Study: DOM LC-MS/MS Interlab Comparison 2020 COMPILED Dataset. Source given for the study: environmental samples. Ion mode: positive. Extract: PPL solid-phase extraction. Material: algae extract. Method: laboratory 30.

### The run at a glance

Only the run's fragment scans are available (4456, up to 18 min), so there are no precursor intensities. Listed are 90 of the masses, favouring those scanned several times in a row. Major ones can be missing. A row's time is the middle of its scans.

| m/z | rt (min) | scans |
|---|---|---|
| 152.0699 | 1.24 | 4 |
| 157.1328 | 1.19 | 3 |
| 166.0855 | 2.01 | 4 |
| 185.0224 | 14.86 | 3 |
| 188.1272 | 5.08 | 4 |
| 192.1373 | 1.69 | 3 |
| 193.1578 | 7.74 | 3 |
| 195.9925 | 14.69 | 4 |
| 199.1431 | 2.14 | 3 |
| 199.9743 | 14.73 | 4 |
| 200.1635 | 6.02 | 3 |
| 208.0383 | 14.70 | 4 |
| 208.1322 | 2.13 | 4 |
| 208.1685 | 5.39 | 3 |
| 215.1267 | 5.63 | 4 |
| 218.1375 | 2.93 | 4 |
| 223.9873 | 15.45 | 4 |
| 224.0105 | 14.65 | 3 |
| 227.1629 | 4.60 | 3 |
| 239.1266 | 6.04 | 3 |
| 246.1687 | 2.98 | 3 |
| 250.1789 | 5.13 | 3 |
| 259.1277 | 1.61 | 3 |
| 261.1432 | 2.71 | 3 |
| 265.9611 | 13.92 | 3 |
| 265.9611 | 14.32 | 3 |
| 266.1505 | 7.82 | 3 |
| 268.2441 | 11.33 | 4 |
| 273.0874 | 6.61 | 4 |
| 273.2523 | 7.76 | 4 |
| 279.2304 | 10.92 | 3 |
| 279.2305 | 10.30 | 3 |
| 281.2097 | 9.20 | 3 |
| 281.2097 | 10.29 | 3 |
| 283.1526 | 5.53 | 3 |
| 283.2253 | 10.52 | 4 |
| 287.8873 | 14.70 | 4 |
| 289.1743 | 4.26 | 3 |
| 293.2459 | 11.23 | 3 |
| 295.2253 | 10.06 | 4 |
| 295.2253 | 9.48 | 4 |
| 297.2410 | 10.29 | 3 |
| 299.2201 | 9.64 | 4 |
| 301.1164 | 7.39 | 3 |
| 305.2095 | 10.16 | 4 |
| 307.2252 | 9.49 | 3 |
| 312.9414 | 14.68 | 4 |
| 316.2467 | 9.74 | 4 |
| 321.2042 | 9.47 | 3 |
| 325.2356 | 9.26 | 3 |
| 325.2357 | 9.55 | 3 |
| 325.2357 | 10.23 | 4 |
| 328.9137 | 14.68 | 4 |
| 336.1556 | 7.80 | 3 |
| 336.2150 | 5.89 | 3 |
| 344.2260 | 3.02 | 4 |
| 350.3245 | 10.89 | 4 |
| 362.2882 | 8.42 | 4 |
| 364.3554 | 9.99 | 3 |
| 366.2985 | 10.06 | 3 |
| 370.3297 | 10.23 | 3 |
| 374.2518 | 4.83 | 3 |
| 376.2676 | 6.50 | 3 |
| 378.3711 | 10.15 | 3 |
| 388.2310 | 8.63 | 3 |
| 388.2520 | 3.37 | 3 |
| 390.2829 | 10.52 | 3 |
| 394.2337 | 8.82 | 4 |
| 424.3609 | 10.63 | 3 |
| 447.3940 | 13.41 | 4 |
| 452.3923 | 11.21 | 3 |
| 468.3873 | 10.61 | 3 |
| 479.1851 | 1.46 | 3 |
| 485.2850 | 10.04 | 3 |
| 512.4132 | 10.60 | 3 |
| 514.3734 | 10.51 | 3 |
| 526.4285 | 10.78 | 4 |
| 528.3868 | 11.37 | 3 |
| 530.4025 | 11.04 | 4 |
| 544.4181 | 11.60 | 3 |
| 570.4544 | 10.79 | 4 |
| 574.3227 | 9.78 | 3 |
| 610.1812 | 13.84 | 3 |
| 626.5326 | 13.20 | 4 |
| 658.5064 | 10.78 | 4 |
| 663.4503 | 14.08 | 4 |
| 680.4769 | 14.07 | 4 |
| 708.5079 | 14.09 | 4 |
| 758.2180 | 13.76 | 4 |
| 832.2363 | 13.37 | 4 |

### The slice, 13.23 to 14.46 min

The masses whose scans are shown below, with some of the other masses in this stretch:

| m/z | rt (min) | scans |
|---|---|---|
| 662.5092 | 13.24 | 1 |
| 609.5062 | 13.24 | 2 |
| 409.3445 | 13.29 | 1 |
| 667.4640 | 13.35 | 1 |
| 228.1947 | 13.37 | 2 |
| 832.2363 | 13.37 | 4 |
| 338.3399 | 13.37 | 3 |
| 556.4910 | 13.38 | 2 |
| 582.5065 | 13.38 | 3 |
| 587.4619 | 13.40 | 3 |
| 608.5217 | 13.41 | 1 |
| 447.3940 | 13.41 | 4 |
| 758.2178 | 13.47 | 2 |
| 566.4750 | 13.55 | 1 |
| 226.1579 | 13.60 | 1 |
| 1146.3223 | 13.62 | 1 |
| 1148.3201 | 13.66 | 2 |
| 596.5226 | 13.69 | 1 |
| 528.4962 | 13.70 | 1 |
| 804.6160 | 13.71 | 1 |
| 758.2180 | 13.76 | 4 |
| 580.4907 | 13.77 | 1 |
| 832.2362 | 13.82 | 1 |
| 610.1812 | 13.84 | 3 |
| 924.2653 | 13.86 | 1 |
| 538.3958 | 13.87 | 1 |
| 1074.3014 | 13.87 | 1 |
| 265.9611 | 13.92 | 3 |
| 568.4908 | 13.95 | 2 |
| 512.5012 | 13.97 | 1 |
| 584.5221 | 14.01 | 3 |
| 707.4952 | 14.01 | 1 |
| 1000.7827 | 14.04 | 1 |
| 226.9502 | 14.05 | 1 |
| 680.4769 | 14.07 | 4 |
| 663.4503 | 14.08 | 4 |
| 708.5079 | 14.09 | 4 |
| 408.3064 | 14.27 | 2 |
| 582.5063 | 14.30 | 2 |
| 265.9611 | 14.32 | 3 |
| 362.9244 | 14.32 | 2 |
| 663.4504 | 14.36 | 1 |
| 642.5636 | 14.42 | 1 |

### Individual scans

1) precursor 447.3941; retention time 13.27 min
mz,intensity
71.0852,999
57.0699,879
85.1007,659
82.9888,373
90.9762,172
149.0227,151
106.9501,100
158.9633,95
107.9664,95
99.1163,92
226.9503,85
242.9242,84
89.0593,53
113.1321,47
Ion C26H56O3P+, likely [M+H]+ of C26H55O3P; structure open.
Annotated peaks:
113.1321 C8H17+
99.1163 C7H15+
85.1007 C6H13+
82.9888 H4O3P+
71.0852 C5H11+
57.0699 C4H9+

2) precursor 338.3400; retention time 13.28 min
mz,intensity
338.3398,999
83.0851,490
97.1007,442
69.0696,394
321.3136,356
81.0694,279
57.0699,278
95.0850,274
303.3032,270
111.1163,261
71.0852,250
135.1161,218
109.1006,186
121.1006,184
Lipid FA 22:1 amide (C22H43NO, [M+H]+), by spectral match. Belongs to fatty acid amide.
Annotated peaks:
338.3398 precursor
321.3136 C22H41O+ (loss of NH3)
303.3032 C22H39+ (loss of H2O + NH3)
135.1161 C10H15+
121.1006 C9H13+
111.1163 C8H15+
109.1006 C8H13+
97.1007 C7H13+
95.0850 C7H11+
83.0851 C6H11+
81.0694 C6H9+
71.0852 C5H11+
69.0696 C5H9+
57.0699 C4H9+

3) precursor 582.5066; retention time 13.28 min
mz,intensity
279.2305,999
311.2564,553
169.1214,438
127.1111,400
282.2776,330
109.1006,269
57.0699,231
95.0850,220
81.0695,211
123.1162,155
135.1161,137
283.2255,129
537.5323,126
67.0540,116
Best ion formula, uncertain: C35H68NO5+.
Annotated peaks:
311.2564 C19H35O3+
283.2255 C17H31O3+
282.2776 C18H36NO+
279.2305 C18H31O2+
169.1214 C10H17O2+
135.1161 C10H15+
127.1111 C8H15O+
123.1162 C9H15+
109.1006 C8H13+
95.0850 C7H11+
81.0695 C6H9+
67.0540 C5H7+
57.0699 C4H9+

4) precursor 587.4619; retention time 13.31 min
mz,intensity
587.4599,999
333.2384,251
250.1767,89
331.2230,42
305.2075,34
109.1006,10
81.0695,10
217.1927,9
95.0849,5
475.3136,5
Best ion formula, uncertain: C35H64NaO5+.
Annotated peaks:
587.4599 precursor
333.2384 C19H34NaO3+
331.2230 C19H32NaO3+
305.2075 C17H30NaO3+
109.1006 C8H13+
81.0695 C6H9+

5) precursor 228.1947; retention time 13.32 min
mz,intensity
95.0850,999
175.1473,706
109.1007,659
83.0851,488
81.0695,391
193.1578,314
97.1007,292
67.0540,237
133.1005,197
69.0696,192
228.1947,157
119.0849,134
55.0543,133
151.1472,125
Composition C13H26NO2+; not identified further. Likely class: Fatty Acyls.
Annotated peaks:
228.1947 precursor
193.1578 C13H21O+ (loss of H2O + NH3)
175.1473 C13H19+ (loss of 2 H2O + NH3)
151.1472 C11H19+ (loss of C2H7NO2)
133.1005 C10H13+
119.0849 C9H11+
109.1007 C8H13+
97.1007 C7H13+
95.0850 C7H11+
83.0851 C6H11+
81.0695 C6H9+
69.0696 C5H9+
67.0540 C5H7+
55.0543 C4H7+

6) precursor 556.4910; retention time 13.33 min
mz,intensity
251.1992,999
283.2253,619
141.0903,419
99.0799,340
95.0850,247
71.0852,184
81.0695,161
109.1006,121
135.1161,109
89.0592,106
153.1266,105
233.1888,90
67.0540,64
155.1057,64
Ion C33H66NO5+, likely [M+NH4]+ of C33H62O5; structure open.
Annotated peaks:
283.2253 C17H31O3+
251.1992 C16H27O2+
233.1888 C16H25O+
155.1057 C9H15O2+
153.1266 C10H17O+
141.0903 C8H13O2+
135.1161 C10H15+
109.1006 C8H13+
99.0799 C6H11O+
95.0850 C7H11+
81.0695 C6H9+
71.0852 C5H11+
67.0540 C5H7+

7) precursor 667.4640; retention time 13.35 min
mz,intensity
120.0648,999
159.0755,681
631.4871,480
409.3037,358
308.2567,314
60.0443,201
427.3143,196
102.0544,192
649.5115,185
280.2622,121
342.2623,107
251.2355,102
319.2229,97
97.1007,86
Losses from the precursor: HCl to 631.4871. Small ions: 159.0755 C6H11N2O3+, 120.0648 C4H10NO3+, 102.0544 C4H8NO2+, 97.1007 C7H13+, 60.0443 C2H6NO+.

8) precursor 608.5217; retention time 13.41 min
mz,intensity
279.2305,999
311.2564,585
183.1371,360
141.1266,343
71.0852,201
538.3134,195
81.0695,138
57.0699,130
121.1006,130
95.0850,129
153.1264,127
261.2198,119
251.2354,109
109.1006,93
Ion C37H70NO5+, likely [M+NH4]+ of C37H66O5; structure open.
Annotated peaks:
311.2564 C19H35O3+
279.2305 C18H31O2+
261.2198 C18H29O+
251.2354 C17H31O+
183.1371 C11H19O2+
153.1264 C10H17O+
141.1266 C9H17O+
121.1006 C9H13+
109.1006 C8H13+
95.0850 C7H11+
81.0695 C6H9+
71.0852 C5H11+
57.0699 C4H9+

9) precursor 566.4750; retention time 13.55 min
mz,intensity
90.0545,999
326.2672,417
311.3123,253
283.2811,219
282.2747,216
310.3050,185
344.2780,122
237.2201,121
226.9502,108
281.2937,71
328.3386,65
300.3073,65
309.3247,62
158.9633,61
Ion C34H64NO5+, likely [M+H]+ of C34H63NO5; structure open. Likely class: Carboxylic acids and derivatives.
Structure candidates for C34H63NO5 [M+H]+, most likely first:
COC(=O)CNC(=O)CC(CCCCCCCCCCC(C)C)OC(=O)CCC=CCCCCCCCC(C)C (in silico): 21%
something else: 79%
Annotated peaks:
344.2780 C19H38NO4+
326.2672 C19H36NO3+
237.2201 C16H29O+
90.0545 C3H8NO2+

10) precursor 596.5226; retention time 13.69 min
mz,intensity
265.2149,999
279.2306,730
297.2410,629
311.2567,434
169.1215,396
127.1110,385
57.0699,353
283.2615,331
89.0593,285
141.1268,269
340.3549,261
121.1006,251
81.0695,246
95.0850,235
Best ion formula, uncertain: C36H70NO5+. The call may need more than this one scan.
Annotated peaks:
340.3549 C22H46NO+
311.2567 C19H35O3+
297.2410 C18H33O3+
283.2615 C18H35O2+
279.2306 C18H31O2+
265.2149 C17H29O2+
169.1215 C10H17O2+
141.1268 C9H17O+
127.1110 C8H15O+
121.1006 C9H13+
95.0850 C7H11+
81.0695 C6H9+
57.0699 C4H9+

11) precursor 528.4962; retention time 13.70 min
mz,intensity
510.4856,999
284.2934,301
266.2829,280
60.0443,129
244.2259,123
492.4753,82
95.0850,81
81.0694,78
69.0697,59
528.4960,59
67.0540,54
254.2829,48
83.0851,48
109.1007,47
Ion C32H66NO4+, likely [M+H]+ of C32H65NO4; structure open. Likely class: Sphingolipids.
Annotated peaks:
528.4960 precursor
510.4856 C32H64NO3+ (loss of H2O)
492.4753 C32H62NO2+ (loss of 2 H2O)
284.2934 C18H38NO+
266.2829 C18H36N+
254.2829 C17H36N+
244.2259 C14H30NO2+
109.1007 C8H13+
95.0850 C7H11+
83.0851 C6H11+
81.0694 C6H9+
69.0697 C5H9+
67.0540 C5H7+
60.0443 C2H6NO+

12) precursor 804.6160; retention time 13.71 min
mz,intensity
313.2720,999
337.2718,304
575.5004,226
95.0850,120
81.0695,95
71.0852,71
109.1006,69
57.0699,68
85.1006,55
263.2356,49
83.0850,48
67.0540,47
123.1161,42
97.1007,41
Small ions: 109.1006 C8H13+, 95.0850 C7H11+, 85.1006 C6H13+, 81.0695 C6H9+, 71.0852 C5H11+, 57.0699 C4H9+.

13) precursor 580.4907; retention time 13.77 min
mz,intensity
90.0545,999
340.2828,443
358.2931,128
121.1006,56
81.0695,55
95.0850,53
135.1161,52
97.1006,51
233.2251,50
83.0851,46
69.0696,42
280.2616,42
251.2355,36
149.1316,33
Composition C35H66NO5+; not identified further. Likely class: Carboxylic acids and derivatives.
Annotated peaks:
358.2931 C20H40NO4+
340.2828 C20H38NO3+
280.2616 C18H34NO+
233.2251 C17H29+
135.1161 C10H15+
121.1006 C9H13+
97.1006 C7H13+
95.0850 C7H11+
90.0545 C3H8NO2+
83.0851 C6H11+
81.0695 C6H9+
69.0696 C5H9+

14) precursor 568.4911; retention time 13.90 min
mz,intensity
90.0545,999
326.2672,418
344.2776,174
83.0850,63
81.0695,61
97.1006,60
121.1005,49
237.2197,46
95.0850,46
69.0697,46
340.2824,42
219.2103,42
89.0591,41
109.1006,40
Composition C34H66NO5+; not identified further. Likely class: Carboxylic acids and derivatives.
Annotated peaks:
344.2776 C19H38NO4+
340.2824 C20H38NO3+
326.2672 C19H36NO3+
237.2197 C16H29O+
219.2103 C16H27+
121.1005 C9H13+
109.1006 C8H13+
97.1006 C7H13+
95.0850 C7H11+
90.0545 C3H8NO2+
83.0850 C6H11+
81.0695 C6H9+
69.0697 C5H9+

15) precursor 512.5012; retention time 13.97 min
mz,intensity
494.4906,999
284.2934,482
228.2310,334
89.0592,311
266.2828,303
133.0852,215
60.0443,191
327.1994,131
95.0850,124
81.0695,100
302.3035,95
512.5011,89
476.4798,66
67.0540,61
Ion C32H66NO3+, likely [M+H]+ of C32H65NO3; structure open. Likely class: Sphingolipids.
Annotated peaks:
512.5011 precursor
494.4906 C32H64NO2+ (loss of H2O)
476.4798 C32H62NO+ (loss of 2 H2O)
302.3035 C18H40NO2+
284.2934 C18H38NO+
266.2828 C18H36N+
228.2310 C14H30NO+
95.0850 C7H11+
81.0695 C6H9+
67.0540 C5H7+
60.0443 C2H6NO+

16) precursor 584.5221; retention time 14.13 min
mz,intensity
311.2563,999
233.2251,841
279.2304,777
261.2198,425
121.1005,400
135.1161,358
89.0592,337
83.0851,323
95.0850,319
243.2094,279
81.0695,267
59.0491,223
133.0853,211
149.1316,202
Ion C35H70NO5+, likely [M+NH4]+ of C35H66O5; structure open.
Annotated peaks:
311.2563 C19H35O3+
279.2304 C18H31O2+
261.2198 C18H29O+
243.2094 C18H27+
233.2251 C17H29+
149.1316 C11H17+
135.1161 C10H15+
121.1005 C9H13+
95.0850 C7H11+
83.0851 C6H11+
81.0695 C6H9+
59.0491 C3H7O+

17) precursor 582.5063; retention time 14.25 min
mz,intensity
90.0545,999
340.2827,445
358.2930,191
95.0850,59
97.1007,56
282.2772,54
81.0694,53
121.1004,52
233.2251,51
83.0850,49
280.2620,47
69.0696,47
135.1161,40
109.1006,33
Composition C35H68NO5+; not identified further. Likely class: Carboxylic acids and derivatives.
Annotated peaks:
358.2930 C20H40NO4+
340.2827 C20H38NO3+
282.2772 C18H36NO+
280.2620 C18H34NO+
233.2251 C17H29+
121.1004 C9H13+
97.1007 C7H13+
95.0850 C7H11+
90.0545 C3H8NO2+
83.0850 C6H11+
81.0694 C6H9+
69.0696 C5H9+

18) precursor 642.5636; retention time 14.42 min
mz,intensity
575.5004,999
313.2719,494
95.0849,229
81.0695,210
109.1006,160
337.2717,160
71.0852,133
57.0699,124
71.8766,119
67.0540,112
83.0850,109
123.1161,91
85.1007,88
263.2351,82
Ion C38H76NO6+, likely [M+NH4]+ of C38H72O6; structure open.
Annotated peaks:
575.5004 C37H67O4+
337.2717 C21H37O3+
313.2719 C19H37O3+
263.2351 C18H31O+
123.1161 C9H15+
109.1006 C8H13+
95.0849 C7H11+
85.1007 C6H13+
83.0850 C6H11+
81.0695 C6H9+
71.0852 C5H11+
67.0540 C5H7+
57.0699 C4H9+

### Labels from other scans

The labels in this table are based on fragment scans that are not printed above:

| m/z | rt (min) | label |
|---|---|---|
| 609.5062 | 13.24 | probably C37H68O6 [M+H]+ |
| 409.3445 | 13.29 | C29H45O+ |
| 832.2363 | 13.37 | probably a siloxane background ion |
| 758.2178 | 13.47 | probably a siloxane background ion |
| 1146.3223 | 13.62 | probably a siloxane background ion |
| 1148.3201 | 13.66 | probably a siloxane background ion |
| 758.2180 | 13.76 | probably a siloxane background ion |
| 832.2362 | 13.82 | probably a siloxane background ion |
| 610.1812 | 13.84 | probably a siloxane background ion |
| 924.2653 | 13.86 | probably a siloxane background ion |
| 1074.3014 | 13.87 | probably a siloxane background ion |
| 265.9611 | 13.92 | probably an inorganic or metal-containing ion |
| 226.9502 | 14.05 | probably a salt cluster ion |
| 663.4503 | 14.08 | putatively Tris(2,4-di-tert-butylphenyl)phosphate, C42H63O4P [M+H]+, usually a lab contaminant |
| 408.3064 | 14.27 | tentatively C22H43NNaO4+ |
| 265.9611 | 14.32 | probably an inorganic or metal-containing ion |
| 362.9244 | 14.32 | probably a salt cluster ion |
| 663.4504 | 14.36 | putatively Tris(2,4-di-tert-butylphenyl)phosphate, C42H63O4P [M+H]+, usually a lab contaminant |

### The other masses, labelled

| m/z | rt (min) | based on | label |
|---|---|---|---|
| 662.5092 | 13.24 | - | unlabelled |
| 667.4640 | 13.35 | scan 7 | unlabelled |
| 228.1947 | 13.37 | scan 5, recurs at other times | C13H26NO2+ (perhaps background, or a peak's tail) |
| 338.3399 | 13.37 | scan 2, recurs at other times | putatively FA 22:1 amide, C22H43NO [M+H]+, usually a lab contaminant (perhaps background, or a peak's tail) |
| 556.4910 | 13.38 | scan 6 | probably C33H62O5 [M+NH4]+ |
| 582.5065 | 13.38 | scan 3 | tentatively C35H68NO5+ |
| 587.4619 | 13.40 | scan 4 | tentatively C35H64NaO5+ |
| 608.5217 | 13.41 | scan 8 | probably C37H66O5 [M+NH4]+ |
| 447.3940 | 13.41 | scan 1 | probably C26H55O3P [M+H]+ |
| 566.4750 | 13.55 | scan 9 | probably C34H63NO5 [M+H]+ |
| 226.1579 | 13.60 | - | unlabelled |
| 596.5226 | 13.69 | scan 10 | tentatively C36H70NO5+ |
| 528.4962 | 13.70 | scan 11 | probably C32H65NO4 [M+H]+ |
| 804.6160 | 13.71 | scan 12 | unlabelled |
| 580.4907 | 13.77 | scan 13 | C35H66NO5+ |
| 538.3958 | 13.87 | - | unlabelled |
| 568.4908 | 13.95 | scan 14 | C34H66NO5+ |
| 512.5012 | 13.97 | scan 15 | probably C32H65NO3 [M+H]+ |
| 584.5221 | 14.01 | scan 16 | probably C35H66O5 [M+NH4]+ |
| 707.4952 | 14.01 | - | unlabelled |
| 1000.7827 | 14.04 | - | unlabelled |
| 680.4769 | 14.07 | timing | probably [M+NH4]+ of the molecule that gives 663.4503 (putatively Tris(2,4-di-tert-butylphenyl)phosphate), usually a lab contaminant |
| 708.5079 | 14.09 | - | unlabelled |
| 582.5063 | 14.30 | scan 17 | C35H68NO5+ |
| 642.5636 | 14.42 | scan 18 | probably C38H72O6 [M+NH4]+ |

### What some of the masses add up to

- At 14.08 min, 2 masses probably come from one molecule, putatively Tris(2,4-di-tert-butylphenyl)phosphate (C42H63O4P), usually a lab contaminant: 663.4503 [M+H]+ and 680.4769 [M+NH4]+.